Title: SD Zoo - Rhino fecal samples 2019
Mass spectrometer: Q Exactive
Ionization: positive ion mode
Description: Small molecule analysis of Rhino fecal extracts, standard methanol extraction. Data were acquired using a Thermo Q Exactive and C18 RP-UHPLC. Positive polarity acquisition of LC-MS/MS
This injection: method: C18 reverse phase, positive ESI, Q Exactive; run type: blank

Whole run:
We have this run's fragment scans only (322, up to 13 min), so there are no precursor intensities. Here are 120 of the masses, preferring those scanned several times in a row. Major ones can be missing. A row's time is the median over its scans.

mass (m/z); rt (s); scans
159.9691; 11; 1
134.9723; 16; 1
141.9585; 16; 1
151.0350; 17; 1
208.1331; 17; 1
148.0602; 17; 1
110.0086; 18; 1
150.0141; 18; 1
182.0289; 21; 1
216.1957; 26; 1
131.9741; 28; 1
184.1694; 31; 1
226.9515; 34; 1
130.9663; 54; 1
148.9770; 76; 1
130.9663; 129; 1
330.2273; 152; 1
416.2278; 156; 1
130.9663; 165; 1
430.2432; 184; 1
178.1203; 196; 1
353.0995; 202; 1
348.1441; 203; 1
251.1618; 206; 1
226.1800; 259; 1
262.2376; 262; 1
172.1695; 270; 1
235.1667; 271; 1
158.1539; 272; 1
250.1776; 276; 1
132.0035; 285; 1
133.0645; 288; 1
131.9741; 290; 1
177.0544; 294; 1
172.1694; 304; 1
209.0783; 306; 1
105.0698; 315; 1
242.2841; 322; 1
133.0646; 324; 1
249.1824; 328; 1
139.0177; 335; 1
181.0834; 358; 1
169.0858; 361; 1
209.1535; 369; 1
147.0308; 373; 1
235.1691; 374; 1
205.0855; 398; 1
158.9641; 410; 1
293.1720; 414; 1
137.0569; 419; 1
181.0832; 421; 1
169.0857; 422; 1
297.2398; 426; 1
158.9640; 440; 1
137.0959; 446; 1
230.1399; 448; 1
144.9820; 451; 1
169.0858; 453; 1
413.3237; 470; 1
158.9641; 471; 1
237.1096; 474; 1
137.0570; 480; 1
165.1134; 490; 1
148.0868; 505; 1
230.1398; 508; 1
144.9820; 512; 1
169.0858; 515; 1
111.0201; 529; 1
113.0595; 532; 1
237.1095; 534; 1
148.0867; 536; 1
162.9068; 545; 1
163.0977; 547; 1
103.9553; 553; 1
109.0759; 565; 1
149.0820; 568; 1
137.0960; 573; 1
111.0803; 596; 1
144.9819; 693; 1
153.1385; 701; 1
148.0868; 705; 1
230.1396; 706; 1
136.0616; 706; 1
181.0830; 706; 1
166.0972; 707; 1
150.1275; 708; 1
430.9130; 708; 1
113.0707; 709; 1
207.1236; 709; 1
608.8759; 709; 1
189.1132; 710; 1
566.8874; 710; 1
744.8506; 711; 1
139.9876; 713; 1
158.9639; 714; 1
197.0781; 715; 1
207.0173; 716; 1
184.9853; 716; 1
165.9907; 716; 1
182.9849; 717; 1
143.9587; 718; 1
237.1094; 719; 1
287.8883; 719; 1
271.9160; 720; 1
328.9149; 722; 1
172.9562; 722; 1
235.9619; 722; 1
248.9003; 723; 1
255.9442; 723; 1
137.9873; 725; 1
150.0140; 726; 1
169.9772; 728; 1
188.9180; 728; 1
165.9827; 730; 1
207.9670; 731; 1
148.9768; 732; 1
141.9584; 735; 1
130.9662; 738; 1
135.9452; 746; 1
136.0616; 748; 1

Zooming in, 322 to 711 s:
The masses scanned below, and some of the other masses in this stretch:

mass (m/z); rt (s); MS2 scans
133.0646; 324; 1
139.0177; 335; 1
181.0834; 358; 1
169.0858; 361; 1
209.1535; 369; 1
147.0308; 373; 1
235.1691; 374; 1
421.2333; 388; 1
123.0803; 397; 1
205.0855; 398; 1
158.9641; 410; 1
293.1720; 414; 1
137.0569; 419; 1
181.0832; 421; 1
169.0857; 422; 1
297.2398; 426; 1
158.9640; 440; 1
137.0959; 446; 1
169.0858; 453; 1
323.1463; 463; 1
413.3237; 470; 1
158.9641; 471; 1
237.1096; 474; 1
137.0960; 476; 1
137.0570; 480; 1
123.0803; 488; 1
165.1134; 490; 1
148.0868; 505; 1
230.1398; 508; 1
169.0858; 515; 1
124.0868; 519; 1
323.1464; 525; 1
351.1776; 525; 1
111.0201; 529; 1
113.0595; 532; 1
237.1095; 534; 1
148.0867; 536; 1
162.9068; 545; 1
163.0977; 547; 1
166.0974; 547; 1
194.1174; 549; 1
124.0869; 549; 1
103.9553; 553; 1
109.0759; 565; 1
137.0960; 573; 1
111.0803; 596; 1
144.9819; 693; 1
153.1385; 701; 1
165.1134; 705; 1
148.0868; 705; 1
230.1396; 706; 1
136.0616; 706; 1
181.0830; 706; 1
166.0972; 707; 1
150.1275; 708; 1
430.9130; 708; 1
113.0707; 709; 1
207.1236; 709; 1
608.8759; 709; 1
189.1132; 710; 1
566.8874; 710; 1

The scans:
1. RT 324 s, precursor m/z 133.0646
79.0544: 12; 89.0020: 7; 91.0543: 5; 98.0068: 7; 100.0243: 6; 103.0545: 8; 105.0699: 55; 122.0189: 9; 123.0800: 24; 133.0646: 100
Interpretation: Ion formula C9H9O+; adduct and structure open. Class: Benzene and substituted derivatives.
Peaks:
  79.0544 C6H7+
  91.0543 C7H7+
  103.0545 C8H7+
  105.0699 C8H9+
  133.0646 precursor

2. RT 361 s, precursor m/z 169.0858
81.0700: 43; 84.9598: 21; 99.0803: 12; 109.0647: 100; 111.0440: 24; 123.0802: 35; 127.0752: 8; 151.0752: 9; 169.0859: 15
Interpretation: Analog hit: Vanylglycol | COc1cc(C(O)CO)ccc1O | [M+H-H2O]+ | delta +2.0157 | +H2. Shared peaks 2, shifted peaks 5. That gives C9H13O3+. The link is tentative.
Peaks:
  81.0700 C6H9+
  109.0647 C7H9O+
  111.0440 C6H7O2+
  123.0802 C8H11O+
  127.0752 C7H11O2+
  151.0752 C9H11O2+
  169.0859 precursor

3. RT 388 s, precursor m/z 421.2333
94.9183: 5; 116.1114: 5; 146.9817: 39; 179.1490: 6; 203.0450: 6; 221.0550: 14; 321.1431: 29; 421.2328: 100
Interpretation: Likely formula C18H39O7P ([M+Na]+, ion C18H39NaO7P+). Class: Organic phosphoric acids and derivatives.
Peaks:
  146.9817 C2H5NaO4P+
  203.0450 C6H13NaO4P+
  221.0550 C6H15NaO5P+
  321.1431 C12H27NaO6P+
  421.2328 precursor
Ranked candidates for C18H39O7P [M+Na]+:
  Tri(butoxyethyl)phosphate, CCCCOCCOP(=O)(OCCOCCCC)OCCOCCCC 0.17
  something else 0.83

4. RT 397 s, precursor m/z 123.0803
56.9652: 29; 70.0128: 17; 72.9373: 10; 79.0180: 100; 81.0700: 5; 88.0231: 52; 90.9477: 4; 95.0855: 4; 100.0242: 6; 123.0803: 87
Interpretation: Likely formula C8H10O ([M+H]+, ion C8H11O+). Class: Benzene and substituted derivatives.
Peaks:
  79.0180 C5H3O+
  81.0700 C6H9+
  95.0855 C7H11+
  123.0803 precursor
Ranked candidates for C8H10O [M+H]+:
  4-Methylbenzyl alcohol, Cc1ccc(CO)cc1 0.09
  Benzyl methyl ether, COCc1ccccc1 0.06
  1-Phenylethanol, CC(O)c1ccccc1 0.05
  2-Methylbenzyl alcohol, Cc1ccccc1CO 0.05
  2-Phenylethanol, OCCc1ccccc1 0.04
  something else 0.71

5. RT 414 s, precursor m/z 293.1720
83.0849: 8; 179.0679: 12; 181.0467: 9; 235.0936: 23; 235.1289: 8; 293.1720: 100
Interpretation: Ion formula C15H26NaO4+; adduct and structure open.
Peaks:
  83.0849 C6H11+
  179.0679 C8H12NaO3+
  181.0467 C7H10NaO4+
  235.0936 C11H16NaO4+
  293.1720 precursor
Ranked candidates for C15H26O4 [M+Na]+:
  2-methyl-1,4-dioxacyclohexadecane-5,16-dione, CC1COC(=O)CCCCCCCCCCC(=O)O1 0.27
  something else 0.73

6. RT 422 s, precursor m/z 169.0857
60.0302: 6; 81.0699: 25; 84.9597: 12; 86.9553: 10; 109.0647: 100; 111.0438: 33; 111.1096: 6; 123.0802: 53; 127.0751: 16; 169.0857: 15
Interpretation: Likely formula C9H12O3 ([M+H]+, ion C9H13O3+).
Peaks:
  81.0699 C6H9+
  109.0647 C7H9O+
  111.0438 C6H7O2+
  123.0802 C8H11O+
  127.0751 C7H11O2+
  169.0857 precursor
Ranked candidates for C9H12O3 [M+H]+:
  3-methyl-2-(3-oxobutyl)-2H-furan-5-one, CC(=O)CCC1OC(=O)C=C1C 0.18
  3,5-dimethyl-5-(2-oxopropyl)furan-2-one, CC(=O)CC1(C)C=C(C)C(=O)O1 0.14
  CC(=O)CCC1=C(C)COC1=O (in silico) 0.07
  CC(=O)CC1OC(=O)C(C)=C1C (in silico) 0.03
  something else 0.58

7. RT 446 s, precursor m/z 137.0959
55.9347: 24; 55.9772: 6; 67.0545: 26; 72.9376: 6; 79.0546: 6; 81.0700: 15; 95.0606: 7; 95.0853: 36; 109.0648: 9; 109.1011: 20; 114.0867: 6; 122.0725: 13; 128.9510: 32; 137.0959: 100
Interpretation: Ion formula C9H13O+; adduct and structure open.
Peaks:
  67.0545 C5H7+
  79.0546 C6H7+
  81.0700 C6H9+
  95.0853 C7H11+
  109.0648 C7H9O+
  109.1011 C8H13+
  122.0725 C8H10O+•
  137.0959 precursor

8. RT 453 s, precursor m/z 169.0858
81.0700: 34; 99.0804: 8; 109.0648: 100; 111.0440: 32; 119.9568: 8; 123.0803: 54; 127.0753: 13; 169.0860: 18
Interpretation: Likely formula C9H12O3 ([M+H]+, ion C9H13O3+).
Peaks:
  81.0700 C6H9+
  99.0804 C6H11O+
  109.0648 C7H9O+
  111.0440 C6H7O2+
  123.0803 C8H11O+
  127.0753 C7H11O2+
  169.0860 precursor
Ranked candidates for C9H12O3 [M+H]+:
  3-methyl-2-(3-oxobutyl)-2H-furan-5-one, CC(=O)CCC1OC(=O)C=C1C 0.40
  3,5-dimethyl-5-(2-oxopropyl)furan-2-one, CC(=O)CC1(C)C=C(C)C(=O)O1 0.10
  CC(=O)CCC1=C(C)COC1=O (in silico) 0.05
  something else 0.45

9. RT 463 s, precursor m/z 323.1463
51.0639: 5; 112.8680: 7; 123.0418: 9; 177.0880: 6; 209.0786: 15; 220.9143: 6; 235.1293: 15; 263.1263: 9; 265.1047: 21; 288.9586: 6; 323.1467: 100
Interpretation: Likely formula C15H24O6 ([M+Na]+, ion C15H24NaO6+).
Peaks:
  123.0418 C5H8NaO2+
  177.0880 C9H14NaO2+
  209.0786 C9H14NaO4+
  263.1263 C13H20NaO4+
  265.1047 C12H18NaO5+
  323.1467 precursor

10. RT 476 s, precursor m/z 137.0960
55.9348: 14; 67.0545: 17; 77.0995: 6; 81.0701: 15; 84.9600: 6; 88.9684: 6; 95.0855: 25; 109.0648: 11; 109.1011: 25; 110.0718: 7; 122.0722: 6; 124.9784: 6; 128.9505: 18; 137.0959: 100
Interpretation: Ion formula C9H13O+; adduct and structure open.
Peaks:
  67.0545 C5H7+
  81.0701 C6H9+
  95.0855 C7H11+
  109.0648 C7H9O+
  109.1011 C8H13+
  122.0722 C8H10O+•
  137.0959 precursor

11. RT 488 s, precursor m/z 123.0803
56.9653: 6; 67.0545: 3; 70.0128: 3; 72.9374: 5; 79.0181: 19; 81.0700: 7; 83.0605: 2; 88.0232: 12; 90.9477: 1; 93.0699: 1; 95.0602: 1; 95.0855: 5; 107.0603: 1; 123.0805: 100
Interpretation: Likely formula C8H10O ([M+H]+, ion C8H11O+).
Peaks:
  67.0545 C5H7+
  79.0181 C5H3O+
  81.0700 C6H9+
  93.0699 C7H9+
  95.0855 C7H11+
  123.0805 precursor
Ranked candidates for C8H10O [M+H]+:
  4-Methylbenzyl alcohol, Cc1ccc(CO)cc1 0.09
  Benzyl methyl ether, COCc1ccccc1 0.06
  1-Phenylethanol, CC(O)c1ccccc1 0.05
  2-Methylbenzyl alcohol, Cc1ccccc1CO 0.05
  2-Phenylethanol, OCCc1ccccc1 0.04
  something else 0.71

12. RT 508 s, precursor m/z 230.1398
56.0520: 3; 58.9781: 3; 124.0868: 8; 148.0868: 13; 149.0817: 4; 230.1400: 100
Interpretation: Ion formula C12H16N5+; adduct and structure open.
Peaks:
  124.0868 C6H10N3+
  148.0868 C8H10N3+
  149.0817 C7H9N4+
  230.1400 precursor

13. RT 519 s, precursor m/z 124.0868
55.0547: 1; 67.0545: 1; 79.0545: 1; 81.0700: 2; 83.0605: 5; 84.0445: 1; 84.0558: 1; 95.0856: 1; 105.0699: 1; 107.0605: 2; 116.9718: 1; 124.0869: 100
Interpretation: Ion formula C6H10N3+; adduct and structure open.
Peaks:
  55.0547 C4H7+
  67.0545 C5H7+
  83.0605 C4H7N2+
  84.0558 C3H6N3+
  107.0605 C6H7N2+
  124.0869 precursor

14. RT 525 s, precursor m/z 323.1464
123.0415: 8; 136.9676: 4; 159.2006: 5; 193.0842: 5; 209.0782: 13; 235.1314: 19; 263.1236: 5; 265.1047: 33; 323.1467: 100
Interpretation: Likely formula C15H24O6 ([M+Na]+, ion C15H24NaO6+).
Peaks:
  123.0415 C5H8NaO2+
  193.0842 C9H14NaO3+
  209.0782 C9H14NaO4+
  235.1314 C12H20NaO3+
  265.1047 C12H18NaO5+
  323.1467 precursor

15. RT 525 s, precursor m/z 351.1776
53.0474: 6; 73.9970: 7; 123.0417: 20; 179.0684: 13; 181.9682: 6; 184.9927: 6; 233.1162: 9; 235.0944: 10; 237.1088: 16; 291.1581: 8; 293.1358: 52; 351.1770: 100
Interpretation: Likely formula C17H28O6 ([M+Na]+, ion C17H28NaO6+).
Peaks:
  123.0417 C5H8NaO2+
  179.0684 C8H12NaO3+
  235.0944 C11H16NaO4+
  237.1088 C11H18NaO4+
  293.1358 C14H22NaO5+
  351.1770 precursor
Ranked candidates for C17H28O6 [M+Na]+:
  CC(=O)OC1C2OC(C)(C)OC2CCC12OC(C)(C)OC2(C)C 0.12
  CC(C)C=CC1(O)C(C2COC(C)(C)O2)OC2OC(C)(C)OC21 0.05
  something else 0.83

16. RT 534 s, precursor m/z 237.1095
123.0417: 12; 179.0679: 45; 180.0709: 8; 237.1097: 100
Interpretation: Ion formula C11H18NaO4+; adduct and structure open.
Peaks:
  123.0417 C5H8NaO2+
  179.0679 C8H12NaO3+
  237.1097 precursor

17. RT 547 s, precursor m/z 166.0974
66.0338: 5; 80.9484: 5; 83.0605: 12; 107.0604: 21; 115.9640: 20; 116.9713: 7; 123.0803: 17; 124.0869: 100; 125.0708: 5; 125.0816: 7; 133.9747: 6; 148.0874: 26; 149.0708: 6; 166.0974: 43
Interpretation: Likely formula C8H11N3O ([M+H]+, ion C8H12N3O+).
Peaks:
  66.0338 C4H4N+
  83.0605 C4H7N2+
  107.0604 C6H7N2+
  124.0869 C6H10N3+
  125.0708 C6H9N2O+
  148.0874 C8H10N3+
  149.0708 C8H9N2O+
  166.0974 precursor

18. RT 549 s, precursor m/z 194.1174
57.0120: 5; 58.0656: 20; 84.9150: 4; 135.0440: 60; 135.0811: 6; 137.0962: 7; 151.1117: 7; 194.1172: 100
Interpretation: Likely formula C11H15NO2 ([M+H]+, ion C11H16NO2+).
Peaks:
  58.0656 C3H8N+
  135.0440 C8H7O2+
  135.0811 C9H11O+
  137.0962 C9H13O+
  151.1117 C10H15O+
  194.1172 precursor
Ranked candidates for C11H15NO2 [M+H]+:
  1,3-Benzodioxolylbutanamine, CCC(N)Cc1ccc2c(c1)OCO2 0.14
  3-[[ethyl(methyl)amino]methyl]benzoic acid, CCN(C)Cc1cccc(C(=O)O)c1 0.03
  something else 0.83

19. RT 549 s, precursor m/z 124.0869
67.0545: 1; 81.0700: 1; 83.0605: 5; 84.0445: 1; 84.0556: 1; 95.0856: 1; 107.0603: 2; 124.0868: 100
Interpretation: Ion formula C6H10N3+; adduct and structure open. Class: Diazines.
Peaks:
  67.0545 C5H7+
  83.0605 C4H7N2+
  84.0556 C3H6N3+
  107.0603 C6H7N2+
  124.0868 precursor

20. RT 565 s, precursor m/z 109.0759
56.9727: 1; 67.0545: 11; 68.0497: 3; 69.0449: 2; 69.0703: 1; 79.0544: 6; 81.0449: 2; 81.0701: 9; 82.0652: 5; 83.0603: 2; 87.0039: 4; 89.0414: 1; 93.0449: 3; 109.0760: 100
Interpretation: Likely formula C6H8N2 ([M+H]+, ion C6H9N2+).
Peaks:
  67.0545 C5H7+
  68.0497 C4H6N+
  69.0449 C3H5N2+
  69.0703 C5H9+
  81.0449 C4H5N2+
  82.0652 C5H8N+
  83.0603 C4H7N2+
  93.0449 C5H5N2+
  109.0760 precursor

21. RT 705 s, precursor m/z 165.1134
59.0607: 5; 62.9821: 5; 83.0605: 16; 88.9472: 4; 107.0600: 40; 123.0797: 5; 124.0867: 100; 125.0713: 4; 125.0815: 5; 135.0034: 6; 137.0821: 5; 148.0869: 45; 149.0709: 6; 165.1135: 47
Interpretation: Ion formula C8H13N4+; adduct and structure open.
Peaks:
  59.0607 C2H7N2+
  83.0605 C4H7N2+
  107.0600 C6H7N2+
  124.0867 C6H10N3+
  125.0815 C5H9N4+
  137.0821 C6H9N4+
  148.0869 C8H10N3+
  165.1135 precursor

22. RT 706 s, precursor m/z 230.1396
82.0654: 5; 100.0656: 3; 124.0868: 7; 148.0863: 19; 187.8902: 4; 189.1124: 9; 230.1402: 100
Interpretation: Ion formula C12H16N5+; adduct and structure open. Class: Diazines.
Peaks:
  82.0654 C5H8N+
  124.0868 C6H10N3+
  148.0863 C8H10N3+
  230.1402 precursor

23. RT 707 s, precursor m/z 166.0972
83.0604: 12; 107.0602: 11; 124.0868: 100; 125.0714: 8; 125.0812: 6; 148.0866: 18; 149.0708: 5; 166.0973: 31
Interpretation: Ion formula C8H12N3O+; adduct and structure open.
Peaks:
  83.0604 C4H7N2+
  107.0602 C6H7N2+
  124.0868 C6H10N3+
  125.0714 C6H9N2O+
  148.0866 C8H10N3+
  149.0708 C8H9N2O+
  166.0973 precursor

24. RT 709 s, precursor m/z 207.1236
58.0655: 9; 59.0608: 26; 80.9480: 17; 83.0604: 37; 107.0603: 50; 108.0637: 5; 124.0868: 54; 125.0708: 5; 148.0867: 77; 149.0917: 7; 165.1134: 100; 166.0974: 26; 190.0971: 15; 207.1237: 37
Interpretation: Likely formula C10H14N4O ([M+H]+, ion C10H15N4O+).
Peaks:
  58.0655 C3H8N+
  59.0608 C2H7N2+
  83.0604 C4H7N2+
  107.0603 C6H7N2+
  124.0868 C6H10N3+
  125.0708 C6H9N2O+
  148.0867 C8H10N3+
  165.1134 C8H13N4+
  166.0974 C8H12N3O+
  190.0971 C10H12N3O+
  207.1237 precursor

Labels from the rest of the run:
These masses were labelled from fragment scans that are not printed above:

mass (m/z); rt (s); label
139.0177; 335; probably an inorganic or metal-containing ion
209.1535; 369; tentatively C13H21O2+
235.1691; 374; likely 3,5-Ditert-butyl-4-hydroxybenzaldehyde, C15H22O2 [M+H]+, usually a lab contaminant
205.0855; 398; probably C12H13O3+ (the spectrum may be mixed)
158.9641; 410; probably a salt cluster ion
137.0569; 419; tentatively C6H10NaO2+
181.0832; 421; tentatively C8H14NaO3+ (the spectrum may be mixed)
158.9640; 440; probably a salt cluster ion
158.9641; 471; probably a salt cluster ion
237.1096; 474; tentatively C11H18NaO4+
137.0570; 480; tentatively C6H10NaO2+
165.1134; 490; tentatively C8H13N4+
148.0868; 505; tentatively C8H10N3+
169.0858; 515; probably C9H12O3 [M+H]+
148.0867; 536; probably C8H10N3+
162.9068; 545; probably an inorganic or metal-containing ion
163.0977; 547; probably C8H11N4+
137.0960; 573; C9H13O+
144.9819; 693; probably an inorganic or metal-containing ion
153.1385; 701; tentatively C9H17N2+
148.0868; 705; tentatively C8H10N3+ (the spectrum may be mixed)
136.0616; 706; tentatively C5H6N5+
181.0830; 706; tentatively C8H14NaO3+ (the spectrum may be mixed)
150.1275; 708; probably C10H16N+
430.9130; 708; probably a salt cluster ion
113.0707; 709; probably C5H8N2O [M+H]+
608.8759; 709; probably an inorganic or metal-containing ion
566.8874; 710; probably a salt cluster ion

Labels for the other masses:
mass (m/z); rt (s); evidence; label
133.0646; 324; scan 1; C9H9O+
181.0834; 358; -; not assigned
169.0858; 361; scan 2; C9H13O3+
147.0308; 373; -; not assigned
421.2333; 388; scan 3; probably C18H39O7P [M+Na]+
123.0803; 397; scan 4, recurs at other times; probably C8H10O [M+H]+ (perhaps background, or a peak's tail)
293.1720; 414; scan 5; C15H26NaO4+
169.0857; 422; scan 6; probably C9H12O3 [M+H]+
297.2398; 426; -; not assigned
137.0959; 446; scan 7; C9H13O+
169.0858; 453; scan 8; probably C9H12O3 [M+H]+
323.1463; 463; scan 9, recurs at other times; probably C15H24O6 [M+Na]+ (perhaps background, or a peak's tail)
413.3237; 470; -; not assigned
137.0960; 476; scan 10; C9H13O+
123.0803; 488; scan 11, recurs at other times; probably C8H10O [M+H]+ (perhaps background, or a peak's tail)
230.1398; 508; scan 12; C12H16N5+
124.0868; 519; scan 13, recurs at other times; C6H10N3+ (perhaps background, or a peak's tail)
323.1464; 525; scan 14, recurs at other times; probably C15H24O6 [M+Na]+ (perhaps background, or a peak's tail)
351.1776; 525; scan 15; probably C17H28O6 [M+Na]+
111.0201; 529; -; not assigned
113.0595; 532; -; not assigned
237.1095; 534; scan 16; C11H18NaO4+
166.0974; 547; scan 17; probably C8H11N3O [M+H]+
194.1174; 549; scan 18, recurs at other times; probably C11H15NO2 [M+H]+ (perhaps background, or a peak's tail)
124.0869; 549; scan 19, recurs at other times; C6H10N3+ (perhaps background, or a peak's tail)
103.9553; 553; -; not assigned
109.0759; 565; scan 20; probably C6H8N2 [M+H]+
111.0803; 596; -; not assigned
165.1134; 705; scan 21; C8H13N4+
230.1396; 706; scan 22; C12H16N5+
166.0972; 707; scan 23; C8H12N3O+
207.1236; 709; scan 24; probably C10H14N4O [M+H]+
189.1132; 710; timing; probably [M+H-H2O]+ of the molecule that gives 207.1236 (C10H14N4O)

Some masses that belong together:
- At 709 s, 2 masses probably come from one molecule, C10H14N4O: 207.1236 [M+H]+ and 189.1132 [M+H-H2O]+.